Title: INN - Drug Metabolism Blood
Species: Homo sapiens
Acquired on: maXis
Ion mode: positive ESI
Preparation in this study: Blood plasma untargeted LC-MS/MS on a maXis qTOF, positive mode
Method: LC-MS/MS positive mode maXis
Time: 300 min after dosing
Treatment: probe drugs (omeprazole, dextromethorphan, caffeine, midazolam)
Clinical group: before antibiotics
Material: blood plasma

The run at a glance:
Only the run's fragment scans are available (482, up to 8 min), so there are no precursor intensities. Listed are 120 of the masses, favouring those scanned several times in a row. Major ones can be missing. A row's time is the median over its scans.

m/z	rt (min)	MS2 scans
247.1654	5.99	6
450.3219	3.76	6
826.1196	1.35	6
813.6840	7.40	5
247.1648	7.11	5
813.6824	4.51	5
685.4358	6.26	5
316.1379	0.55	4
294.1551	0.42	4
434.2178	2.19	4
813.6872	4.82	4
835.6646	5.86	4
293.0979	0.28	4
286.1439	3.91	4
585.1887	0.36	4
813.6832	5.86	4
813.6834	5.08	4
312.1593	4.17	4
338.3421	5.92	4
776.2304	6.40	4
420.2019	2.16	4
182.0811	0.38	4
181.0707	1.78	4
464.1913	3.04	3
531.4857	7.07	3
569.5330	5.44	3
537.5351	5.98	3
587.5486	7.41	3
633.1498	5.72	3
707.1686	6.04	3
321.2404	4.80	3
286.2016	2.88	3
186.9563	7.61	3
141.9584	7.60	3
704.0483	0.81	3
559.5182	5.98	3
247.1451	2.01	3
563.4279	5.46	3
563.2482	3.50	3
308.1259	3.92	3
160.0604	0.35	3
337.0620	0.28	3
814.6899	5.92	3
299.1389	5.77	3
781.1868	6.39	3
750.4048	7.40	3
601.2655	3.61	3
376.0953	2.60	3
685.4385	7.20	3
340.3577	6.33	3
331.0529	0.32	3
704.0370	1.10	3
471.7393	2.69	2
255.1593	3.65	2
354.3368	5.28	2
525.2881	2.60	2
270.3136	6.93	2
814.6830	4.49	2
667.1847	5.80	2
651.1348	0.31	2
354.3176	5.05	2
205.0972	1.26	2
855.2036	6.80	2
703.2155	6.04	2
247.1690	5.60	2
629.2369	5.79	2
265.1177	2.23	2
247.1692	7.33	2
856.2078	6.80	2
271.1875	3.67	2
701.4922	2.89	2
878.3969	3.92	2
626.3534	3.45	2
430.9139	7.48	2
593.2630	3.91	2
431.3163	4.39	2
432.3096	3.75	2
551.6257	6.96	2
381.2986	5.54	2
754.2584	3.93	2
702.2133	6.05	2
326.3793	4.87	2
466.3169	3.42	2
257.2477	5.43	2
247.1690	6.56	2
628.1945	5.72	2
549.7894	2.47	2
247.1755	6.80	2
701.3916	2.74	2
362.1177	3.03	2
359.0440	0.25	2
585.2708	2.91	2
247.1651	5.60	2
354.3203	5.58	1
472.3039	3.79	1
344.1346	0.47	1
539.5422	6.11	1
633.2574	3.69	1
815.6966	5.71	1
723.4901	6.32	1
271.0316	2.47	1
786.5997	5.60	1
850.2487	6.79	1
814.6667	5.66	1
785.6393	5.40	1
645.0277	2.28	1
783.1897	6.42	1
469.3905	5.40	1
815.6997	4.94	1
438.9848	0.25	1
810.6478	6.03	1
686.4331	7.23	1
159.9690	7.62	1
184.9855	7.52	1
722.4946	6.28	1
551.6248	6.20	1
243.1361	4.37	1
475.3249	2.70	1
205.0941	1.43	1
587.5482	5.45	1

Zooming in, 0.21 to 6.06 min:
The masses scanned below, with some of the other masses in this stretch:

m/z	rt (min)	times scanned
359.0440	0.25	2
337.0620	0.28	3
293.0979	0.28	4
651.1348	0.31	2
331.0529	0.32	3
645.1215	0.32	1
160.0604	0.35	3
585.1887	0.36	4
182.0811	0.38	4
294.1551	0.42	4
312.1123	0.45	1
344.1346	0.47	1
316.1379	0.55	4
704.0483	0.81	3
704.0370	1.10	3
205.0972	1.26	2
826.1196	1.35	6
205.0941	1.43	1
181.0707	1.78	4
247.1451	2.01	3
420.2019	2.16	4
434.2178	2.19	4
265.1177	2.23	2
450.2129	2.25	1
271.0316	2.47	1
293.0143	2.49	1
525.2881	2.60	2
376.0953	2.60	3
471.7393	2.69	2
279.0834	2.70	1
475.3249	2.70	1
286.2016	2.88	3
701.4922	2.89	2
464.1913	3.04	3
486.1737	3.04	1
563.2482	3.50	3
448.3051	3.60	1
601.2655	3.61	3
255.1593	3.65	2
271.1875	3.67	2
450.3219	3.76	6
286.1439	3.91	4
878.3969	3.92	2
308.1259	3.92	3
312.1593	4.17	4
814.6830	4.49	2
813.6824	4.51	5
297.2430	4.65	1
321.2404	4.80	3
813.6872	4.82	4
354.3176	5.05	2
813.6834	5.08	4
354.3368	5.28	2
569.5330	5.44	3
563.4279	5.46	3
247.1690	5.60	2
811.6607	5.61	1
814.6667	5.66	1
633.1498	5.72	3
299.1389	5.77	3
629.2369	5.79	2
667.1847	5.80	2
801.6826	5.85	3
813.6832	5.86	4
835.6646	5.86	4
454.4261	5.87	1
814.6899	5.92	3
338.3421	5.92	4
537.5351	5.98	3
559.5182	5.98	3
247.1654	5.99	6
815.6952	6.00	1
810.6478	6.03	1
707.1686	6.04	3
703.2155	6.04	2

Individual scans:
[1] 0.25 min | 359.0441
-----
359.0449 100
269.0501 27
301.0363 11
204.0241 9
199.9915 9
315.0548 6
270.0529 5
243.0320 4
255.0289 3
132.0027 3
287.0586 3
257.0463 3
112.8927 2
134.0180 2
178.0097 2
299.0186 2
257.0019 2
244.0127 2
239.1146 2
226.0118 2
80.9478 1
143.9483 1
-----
Precursor loses CO2 to 315.0548. Formula candidates: C14H15O9S+, score 0.42.

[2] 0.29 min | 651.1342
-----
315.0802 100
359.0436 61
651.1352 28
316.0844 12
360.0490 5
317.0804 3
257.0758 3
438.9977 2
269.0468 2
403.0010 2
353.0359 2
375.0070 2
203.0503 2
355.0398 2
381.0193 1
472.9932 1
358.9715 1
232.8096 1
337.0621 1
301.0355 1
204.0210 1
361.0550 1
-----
Formula candidates: C25H32O18P+, score 0.18; C30H28NaO15+, score 0.08.

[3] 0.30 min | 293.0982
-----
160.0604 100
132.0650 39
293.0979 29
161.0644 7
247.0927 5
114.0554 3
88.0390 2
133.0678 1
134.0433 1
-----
Putatively EDTA (C10H16N2O8, [M+H]+): O=C(O)CN(CCN(CC(=O)O)CC(=O)O)CC(=O)O. (Organic acids and derivatives > Carboxylic acids and derivatives).
Peak formulas, by exact mass: m/z 88.0390 C3H6NO2+; m/z 114.0554 C5H8NO2+; m/z 132.0650 C5H10NO3+; m/z 134.0433 C4H8NO4+ from *N(CC(=O)O)CC(=O)O; m/z 160.0604 C6H10NO4+ from *CCN(CC(=O)O)CC(=O)O; m/z 247.0927 C9H15N2O6+ loss of CH2O2; m/z 293.0979 C10H17N2O8+ precursor

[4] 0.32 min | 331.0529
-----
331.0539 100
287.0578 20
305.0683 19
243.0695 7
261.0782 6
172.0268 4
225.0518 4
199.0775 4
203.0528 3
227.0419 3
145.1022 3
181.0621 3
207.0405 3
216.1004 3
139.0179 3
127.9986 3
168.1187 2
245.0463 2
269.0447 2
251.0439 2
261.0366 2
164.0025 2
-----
Comes out with scan 3, and together they fit one molecule, C10H16N2O8, as [M+H]+ there and [M+K]+ here. That would make the ion C10H16KN2O8+.

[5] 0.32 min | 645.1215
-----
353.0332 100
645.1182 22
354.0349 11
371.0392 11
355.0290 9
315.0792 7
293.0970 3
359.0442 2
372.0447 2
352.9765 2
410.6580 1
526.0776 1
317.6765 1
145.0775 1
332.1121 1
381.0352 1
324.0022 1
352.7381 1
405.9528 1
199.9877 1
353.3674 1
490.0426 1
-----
Formula candidates: C20H31N4O16P2+, score 0.15.

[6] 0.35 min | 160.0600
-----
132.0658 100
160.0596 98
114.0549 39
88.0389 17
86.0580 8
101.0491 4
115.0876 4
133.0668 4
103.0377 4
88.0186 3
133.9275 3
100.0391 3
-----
Ion formula C6H10NO4+; adduct and structure open. A better scan would help confirm this. (p = 0.94).
Candidates, with the chance of each: 0.09 2-(2-oxomorpholin-4-yl)acetic acid, O=C(O)CN1CCOC(=O)C1 as [M+H]+; 0.06 N-(2-hydroxyethyl)iminodiacetic acid, O=C(O)CN(CCO)CC(=O)O as [M+H-H2O]+; 0.85 none of these
Peak formulas, by exact mass: m/z 88.0389 C3H6NO2+ loss of C3H4O2; m/z 114.0549 C5H8NO2+ loss of CH2O2; m/z 132.0658 C5H10NO3+ loss of CO; m/z 160.0596 C6H10NO4+ precursor

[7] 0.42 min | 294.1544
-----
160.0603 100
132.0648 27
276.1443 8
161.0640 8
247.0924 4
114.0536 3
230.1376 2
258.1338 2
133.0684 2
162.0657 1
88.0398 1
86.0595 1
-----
Likely formula C12H23NO7 ([M+H]+, ion C12H24NO7+). (p = 0.77). Likely class: Carboxylic acids and derivatives.
Peak formulas, by exact mass: m/z 132.0648 C5H10NO3+; m/z 160.0603 C6H10NO4+; m/z 276.1443 C12H22NO6+ loss of H2O

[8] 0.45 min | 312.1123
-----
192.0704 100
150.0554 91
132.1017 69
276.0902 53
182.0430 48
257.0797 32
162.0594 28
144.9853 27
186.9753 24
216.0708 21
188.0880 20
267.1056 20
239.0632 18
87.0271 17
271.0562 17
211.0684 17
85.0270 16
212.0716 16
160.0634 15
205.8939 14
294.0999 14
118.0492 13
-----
Precursor loses H2O to 294.0999, 2 H2O to 276.0902. Fragments with one fitting formula: 118.0492 C4H8NO3+.

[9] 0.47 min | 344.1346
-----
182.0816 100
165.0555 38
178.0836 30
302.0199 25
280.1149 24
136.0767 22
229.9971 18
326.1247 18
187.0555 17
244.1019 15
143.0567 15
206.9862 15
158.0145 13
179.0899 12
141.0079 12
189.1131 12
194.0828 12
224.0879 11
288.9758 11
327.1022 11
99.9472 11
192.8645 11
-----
Best ion formula, uncertain: C15H22NO8+. (p = 0.58).
Candidates for C15H21NO8 [M+H]+, with the chance of each: 0.16 beta-Glucopyranosyl-O-tyrosine, NC(Cc1ccc(OC2OC(CO)C(O)C(O)C2O)cc1)C(=O)O; 0.84 none of these
Peak formulas, by exact mass: m/z 136.0767 C8H10NO+; m/z 165.0555 C9H9O3+; m/z 182.0816 C9H12NO3+; m/z 189.1131 C9H17O4+; m/z 194.0828 C10H12NO3+; m/z 244.1019 C7H18NO8+; m/z 326.1247 C15H20NO7+ loss of H2O

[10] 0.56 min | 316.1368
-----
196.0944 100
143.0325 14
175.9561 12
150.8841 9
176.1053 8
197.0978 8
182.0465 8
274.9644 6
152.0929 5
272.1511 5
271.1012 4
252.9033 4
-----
Likely formula C12H23NO7 ([M+Na]+, ion C12H23NNaO7+). (p = 0.94). Likely class: Carboxylic acids and derivatives.
Candidates for C12H23NO7 [M+Na]+, with the chance of each: 0.13 CCC(C)C(NC(C=O)C(O)C(O)C(O)CO)C(=O)O (in silico); 0.13 CC(C)CC(NC(C=O)C(O)C(O)C(O)CO)C(=O)O; 0.03 CC(C)CC(NC1OC(CO)C(O)C(O)C1O)C(=O)O; 0.71 none of these
Peak formulas, by exact mass: m/z 152.0929 C5H14NO4+

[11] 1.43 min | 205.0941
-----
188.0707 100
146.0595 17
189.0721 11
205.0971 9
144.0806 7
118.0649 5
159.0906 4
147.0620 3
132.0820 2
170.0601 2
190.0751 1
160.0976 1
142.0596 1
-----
Best ion formula, uncertain: C6H13N4O4+. Possibly formed in the source.

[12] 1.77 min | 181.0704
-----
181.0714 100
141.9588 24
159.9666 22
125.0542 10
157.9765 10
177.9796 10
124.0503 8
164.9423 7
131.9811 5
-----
Ion formula C7H9N4O2+; adduct and structure open. A better scan would help confirm this.

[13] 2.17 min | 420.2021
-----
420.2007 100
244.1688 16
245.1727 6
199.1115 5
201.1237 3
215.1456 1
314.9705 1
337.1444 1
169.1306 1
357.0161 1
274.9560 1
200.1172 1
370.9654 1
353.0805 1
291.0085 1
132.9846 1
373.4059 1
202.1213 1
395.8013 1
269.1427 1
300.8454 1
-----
[M+H]+ of C22H29NO7; a weak lead is O=C(O)C1OC(Oc2ccc3c(c2)C24CCCCC2C(C3)NCC4)C(O)C(O)C1O or something close to it. (p = 0.64). Likely class: Morphinans.
Peak formulas, by exact mass: m/z 199.1115 C14H15O+; m/z 244.1688 C16H22NO+; m/z 337.1444 C21H21O4+; m/z 420.2007 C22H30NO7+ precursor

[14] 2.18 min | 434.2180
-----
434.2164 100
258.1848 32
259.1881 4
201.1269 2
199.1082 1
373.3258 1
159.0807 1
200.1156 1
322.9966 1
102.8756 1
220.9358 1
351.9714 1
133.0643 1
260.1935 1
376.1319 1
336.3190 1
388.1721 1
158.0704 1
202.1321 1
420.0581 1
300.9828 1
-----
Best ion formula, uncertain: C23H32NO7+. A better scan would help confirm this. (p = 0.74).
Candidates for C23H31NO7 [M+H]+, with the chance of each: 0.24 dextrorphan O-glucuronide, CN1CCC23CCCCC2C1Cc1ccc(OC2OC(C(=O)O)C(O)C(O)C2O)cc13; 0.03 CN1CCC23CCC1CC2CCc1ccc(OC2OC(C(=O)O)C(O)C(O)C2O)cc13; 0.73 none of these
Peak formulas, by exact mass: m/z 201.1269 C14H17O+; m/z 258.1848 C17H24NO+; m/z 434.2164 C23H32NO7+ precursor

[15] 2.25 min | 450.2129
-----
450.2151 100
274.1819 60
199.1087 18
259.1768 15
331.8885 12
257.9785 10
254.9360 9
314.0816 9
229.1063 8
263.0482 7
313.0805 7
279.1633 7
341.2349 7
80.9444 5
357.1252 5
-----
Likely formula C23H31NO8 ([M+H]+, ion C23H32NO8+). A better scan would help confirm this. (p = 0.77).
Candidates for C23H31NO8 [M+H]+, with the chance of each: 0.08 C[N+]1([O-])CCC23CCCCC2C1Cc1ccc(OC2OC(C(=O)O)C(O)C(O)C2O)cc13 (in silico); 0.08 CN1CCC23CCCCC2C1C(O)c1ccc(OC2OC(C(=O)O)C(O)C(O)C2O)cc13; 0.84 none of these
Peak formulas, by exact mass: m/z 229.1063 C11H17O5+; m/z 274.1819 C17H24NO2+; m/z 450.2151 C23H32NO8+ precursor

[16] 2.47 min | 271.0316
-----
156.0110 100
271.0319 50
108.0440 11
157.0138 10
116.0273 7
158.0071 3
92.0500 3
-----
Level 2: sulfamethizole | C9H10N4O2S2 | [M+H]+ | Cc1nnc(NS(=O)(=O)c2ccc(N)cc2)s1. (Benzene and substituted derivatives).
Peak formulas, by exact mass: m/z 92.0500 C6H6N+ from *c1ccc(N)cc1; m/z 108.0440 C6H6NO+; m/z 116.0273 C3H6N3S+; m/z 156.0110 C6H6NO2S+ from *S(=O)(=O)c1ccc(N)cc1; m/z 271.0319 C9H11N4O2S2+ precursor

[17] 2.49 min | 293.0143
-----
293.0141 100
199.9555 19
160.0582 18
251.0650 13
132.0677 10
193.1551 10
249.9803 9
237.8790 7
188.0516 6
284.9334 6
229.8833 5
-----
Elutes with scan 16, and the two masses fit one molecule, C9H10N4O2S2, as [M+H]+ there and [M+Na]+ here. So this ion is probably C9H10N4NaO2S2+.

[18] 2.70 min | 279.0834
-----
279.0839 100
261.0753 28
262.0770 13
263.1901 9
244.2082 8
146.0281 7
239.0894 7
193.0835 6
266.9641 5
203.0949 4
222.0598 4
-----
Best ion formula, uncertain: C12H16NaO6+. A better scan would help confirm this.

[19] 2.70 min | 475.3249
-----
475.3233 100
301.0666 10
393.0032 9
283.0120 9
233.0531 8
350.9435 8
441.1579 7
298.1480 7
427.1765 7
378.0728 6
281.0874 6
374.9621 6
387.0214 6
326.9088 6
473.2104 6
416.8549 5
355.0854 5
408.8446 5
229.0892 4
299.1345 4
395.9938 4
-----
Best ion formula, uncertain: C24H44N4NaO4+. This ion alone may not settle the call.

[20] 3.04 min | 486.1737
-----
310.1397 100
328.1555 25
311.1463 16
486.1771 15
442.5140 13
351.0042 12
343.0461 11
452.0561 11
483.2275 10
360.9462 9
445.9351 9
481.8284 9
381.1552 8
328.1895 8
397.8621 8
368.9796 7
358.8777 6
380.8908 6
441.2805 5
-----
Likely formula C23H29NO9 ([M+Na]+, ion C23H29NNaO9+). (p = 0.92). Likely class: Organooxygen compounds. This ion alone may not settle the call.
Peak formulas, by exact mass: m/z 310.1397 C17H21NNaO3+; m/z 328.1555 C19H22NO4+; m/z 486.1771 C23H29NNaO9+ precursor

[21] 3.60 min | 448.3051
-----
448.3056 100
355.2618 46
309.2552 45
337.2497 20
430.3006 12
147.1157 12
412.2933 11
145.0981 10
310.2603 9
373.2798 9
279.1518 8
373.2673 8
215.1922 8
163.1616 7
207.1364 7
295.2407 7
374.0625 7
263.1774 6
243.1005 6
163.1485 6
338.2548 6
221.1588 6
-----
Ion formula C26H42NO5+; adduct and structure open. (p = 0.98). Likely class: Steroids and steroid derivatives.
Peak formulas, by exact mass: m/z 147.1157 C11H15+; m/z 163.1485 C12H19+; m/z 207.1364 C13H19O2+; m/z 243.1005 C15H15O3+; m/z 295.2407 C22H31+; m/z 309.2552 C23H33+; m/z 337.2497 C24H33O+; m/z 355.2618 C24H35O2+ loss of C2H7NO3; m/z 448.3056 C26H42NO5+ precursor

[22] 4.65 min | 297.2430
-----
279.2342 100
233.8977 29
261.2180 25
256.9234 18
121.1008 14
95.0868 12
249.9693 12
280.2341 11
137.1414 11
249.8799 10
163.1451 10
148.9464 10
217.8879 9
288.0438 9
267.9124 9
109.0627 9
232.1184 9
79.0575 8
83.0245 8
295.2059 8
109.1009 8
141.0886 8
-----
Ion formula C18H33O3+; adduct and structure open. (p = 0.97).
Peak formulas, by exact mass: m/z 95.0868 C7H11+; m/z 109.0627 C7H9O+; m/z 109.1009 C8H13+; m/z 121.1008 C9H13+; m/z 261.2180 C18H29O+ loss of 2 H2O; m/z 279.2342 C18H31O2+ loss of H2O

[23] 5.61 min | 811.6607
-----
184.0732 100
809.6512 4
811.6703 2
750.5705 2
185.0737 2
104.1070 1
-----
[M+H]+ of SM 42:3;O2, C47H91N2O6P. (p = 1.00).
Peak formulas, by exact mass: m/z 184.0732 C5H15NO4P+; m/z 811.6703 C47H92N2O6P+ precursor

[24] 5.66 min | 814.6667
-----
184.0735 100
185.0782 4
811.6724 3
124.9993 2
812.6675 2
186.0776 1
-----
Precursor ion composition C47H93NO7P+; no structure assigned.

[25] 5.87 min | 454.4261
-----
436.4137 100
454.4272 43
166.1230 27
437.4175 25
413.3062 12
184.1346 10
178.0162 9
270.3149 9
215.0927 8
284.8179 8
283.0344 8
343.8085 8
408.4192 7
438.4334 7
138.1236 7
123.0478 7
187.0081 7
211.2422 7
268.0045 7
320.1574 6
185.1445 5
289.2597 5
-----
Ion formula C28H56NO3+; adduct and structure open. (p = 0.91).
Peak formulas, by exact mass: m/z 166.1230 C10H16NO+; m/z 184.1346 C10H18NO2+; m/z 211.2422 C15H31+; m/z 270.3149 C18H40N+; m/z 408.4192 C27H54NO+ loss of CH2O2; m/z 436.4137 C28H54NO2+ loss of H2O; m/z 454.4272 C28H56NO3+ precursor

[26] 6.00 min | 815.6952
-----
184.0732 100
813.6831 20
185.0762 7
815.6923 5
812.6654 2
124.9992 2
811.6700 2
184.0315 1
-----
Likely formula C47H95N2O6P ([M+H]+, ion C47H96N2O6P+). (p = 0.91). Likely class: Sphingolipids.
Peak formulas, by exact mass: m/z 184.0732 C5H15NO4P+; m/z 815.6923 C47H96N2O6P+ precursor

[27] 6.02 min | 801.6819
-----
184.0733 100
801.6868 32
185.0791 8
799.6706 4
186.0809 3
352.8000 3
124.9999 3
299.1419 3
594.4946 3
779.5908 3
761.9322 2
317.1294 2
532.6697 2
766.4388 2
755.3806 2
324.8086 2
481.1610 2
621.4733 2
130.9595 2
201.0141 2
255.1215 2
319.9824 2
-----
Fragments are those of a sphingomyelin. Mass fits SM 41:1;O2, C46H93N2O6P, as [M+H]+.

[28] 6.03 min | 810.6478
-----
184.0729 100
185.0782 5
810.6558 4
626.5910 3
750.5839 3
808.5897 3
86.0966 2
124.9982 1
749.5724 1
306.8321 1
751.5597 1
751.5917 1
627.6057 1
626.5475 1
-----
Ion formula C47H89NO7P+; adduct and structure open. (p = 0.98). Likely class: Glycerophospholipids.
Peak formulas, by exact mass: m/z 184.0729 C5H15NO4P+

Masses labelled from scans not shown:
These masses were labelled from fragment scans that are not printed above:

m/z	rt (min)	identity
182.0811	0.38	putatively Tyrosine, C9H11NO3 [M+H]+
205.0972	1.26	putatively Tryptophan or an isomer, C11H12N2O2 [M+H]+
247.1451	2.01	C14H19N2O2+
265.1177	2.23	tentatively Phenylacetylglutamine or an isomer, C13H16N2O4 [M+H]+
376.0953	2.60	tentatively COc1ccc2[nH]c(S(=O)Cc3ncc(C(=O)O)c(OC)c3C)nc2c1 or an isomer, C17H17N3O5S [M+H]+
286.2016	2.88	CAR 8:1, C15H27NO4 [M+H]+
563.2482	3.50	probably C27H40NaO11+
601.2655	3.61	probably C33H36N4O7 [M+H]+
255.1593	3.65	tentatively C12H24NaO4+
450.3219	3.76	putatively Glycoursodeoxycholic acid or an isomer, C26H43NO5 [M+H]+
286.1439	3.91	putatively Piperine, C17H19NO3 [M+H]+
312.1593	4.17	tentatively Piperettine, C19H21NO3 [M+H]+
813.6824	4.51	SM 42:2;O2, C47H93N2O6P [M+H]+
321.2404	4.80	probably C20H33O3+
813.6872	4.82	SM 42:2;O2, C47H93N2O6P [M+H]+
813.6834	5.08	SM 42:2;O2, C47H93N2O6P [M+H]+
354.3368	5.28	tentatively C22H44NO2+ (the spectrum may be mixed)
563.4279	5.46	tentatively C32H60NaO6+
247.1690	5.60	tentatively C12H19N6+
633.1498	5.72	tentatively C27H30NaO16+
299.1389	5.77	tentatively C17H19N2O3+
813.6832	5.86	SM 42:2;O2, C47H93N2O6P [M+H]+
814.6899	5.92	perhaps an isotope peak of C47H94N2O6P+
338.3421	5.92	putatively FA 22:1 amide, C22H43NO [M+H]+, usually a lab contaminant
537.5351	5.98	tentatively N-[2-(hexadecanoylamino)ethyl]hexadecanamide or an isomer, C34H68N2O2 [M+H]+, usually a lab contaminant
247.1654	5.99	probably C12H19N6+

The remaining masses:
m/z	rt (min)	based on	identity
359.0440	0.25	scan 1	not assigned
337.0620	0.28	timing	probably [M+2Na-H]+ of the molecule that gives 293.0979 (putatively EDTA), usually a lab contaminant
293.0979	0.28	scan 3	putatively EDTA, C10H16N2O8 [M+H]+, usually a lab contaminant
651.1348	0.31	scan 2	not assigned
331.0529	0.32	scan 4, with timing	probably [M+K]+ of the molecule that gives 293.0979 (putatively EDTA), usually a lab contaminant
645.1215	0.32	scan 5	not assigned
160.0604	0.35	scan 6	probably C6H10NO4+
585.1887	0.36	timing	probably [2M+H]+ of the molecule that gives 293.0979 (putatively EDTA), usually a lab contaminant
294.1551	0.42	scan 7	probably C12H23NO7 [M+H]+
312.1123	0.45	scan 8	not assigned
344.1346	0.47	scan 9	tentatively C15H22NO8+
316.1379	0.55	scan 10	probably C12H23NO7 [M+Na]+
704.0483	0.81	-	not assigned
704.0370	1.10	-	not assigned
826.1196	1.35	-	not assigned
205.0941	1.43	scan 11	tentatively C6H13N4O4+
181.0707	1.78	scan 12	probably C7H9N4O2+
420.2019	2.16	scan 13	tentatively O=C(O)C1OC(Oc2ccc3c(c2)C24CCCCC2C(C3)NCC4)C(O)C(O)C1O or an isomer, C22H29NO7 [M+H]+
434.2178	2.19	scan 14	tentatively C23H32NO7+
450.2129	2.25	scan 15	probably C23H31NO8 [M+H]+
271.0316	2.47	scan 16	putatively sulfamethizole, C9H10N4O2S2 [M+H]+, often an added standard
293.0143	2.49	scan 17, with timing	probably [M+Na]+ of the molecule that gives 271.0316 (putatively sulfamethizole), often an added standard
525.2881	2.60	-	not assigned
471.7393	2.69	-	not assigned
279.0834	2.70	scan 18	tentatively C12H16NaO6+
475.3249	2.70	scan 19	tentatively C24H44N4NaO4+
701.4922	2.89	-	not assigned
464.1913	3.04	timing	probably [M+H]+ of the molecule that gives 486.1737 (C23H29NO9)
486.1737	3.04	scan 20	probably C23H29NO9 [M+Na]+
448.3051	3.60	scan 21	C26H42NO5+
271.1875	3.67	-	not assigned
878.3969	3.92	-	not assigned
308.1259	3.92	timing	probably [M+Na]+ of the molecule that gives 286.1439 (putatively Piperine)
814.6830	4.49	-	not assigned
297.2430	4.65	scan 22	C18H33O3+
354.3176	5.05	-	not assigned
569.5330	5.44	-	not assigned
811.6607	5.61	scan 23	SM 42:3;O2, C47H91N2O6P [M+H]+
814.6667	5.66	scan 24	C47H93NO7P+
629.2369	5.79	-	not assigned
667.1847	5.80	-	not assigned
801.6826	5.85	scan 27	SM 41:1;O2, C46H93N2O6P [M+H]+
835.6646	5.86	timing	probably [M+Na]+ of the molecule that gives 813.6832 (SM 42:2;O2)
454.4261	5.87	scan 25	C28H56NO3+
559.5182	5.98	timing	probably [M+Na]+ of the molecule that gives 537.5351 (tentatively N-[2-(hexadecanoylamino)ethyl]hexadecanamide or an isomer), usually a lab contaminant
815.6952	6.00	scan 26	probably C47H95N2O6P [M+H]+
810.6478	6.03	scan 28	C47H89NO7P+
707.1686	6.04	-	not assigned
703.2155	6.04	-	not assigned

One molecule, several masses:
- At 0.28 min, 4 masses probably come from one molecule, putatively EDTA (C10H16N2O8), usually a lab contaminant: 293.0979 [M+H]+, 331.0529 [M+K]+, 337.0620 [M+2Na-H]+ and 585.1887 [2M+H]+.
- At 2.47 min, 2 masses probably come from one molecule, putatively sulfamethizole (C9H10N4O2S2), often an added standard: 271.0316 [M+H]+ and 293.0143 [M+Na]+.
- At 3.04 min, 2 masses probably come from one molecule, C23H29NO9: 486.1737 [M+Na]+ and 464.1913 [M+H]+.
- At 3.91 min, 2 masses probably come from one molecule, putatively Piperine (C17H19NO3): 286.1439 [M+H]+ and 308.1259 [M+Na]+.
- At 5.86 min, 2 masses probably come from one molecule, SM 42:2;O2 (C47H93N2O6P): 813.6832 [M+H]+ and 835.6646 [M+Na]+.
- At 5.98 min, 2 masses probably come from one molecule, tentatively N-[2-(hexadecanoylamino)ethyl]hexadecanamide or an isomer (C34H68N2O2), usually a lab contaminant: 537.5351 [M+H]+ and 559.5182 [M+Na]+.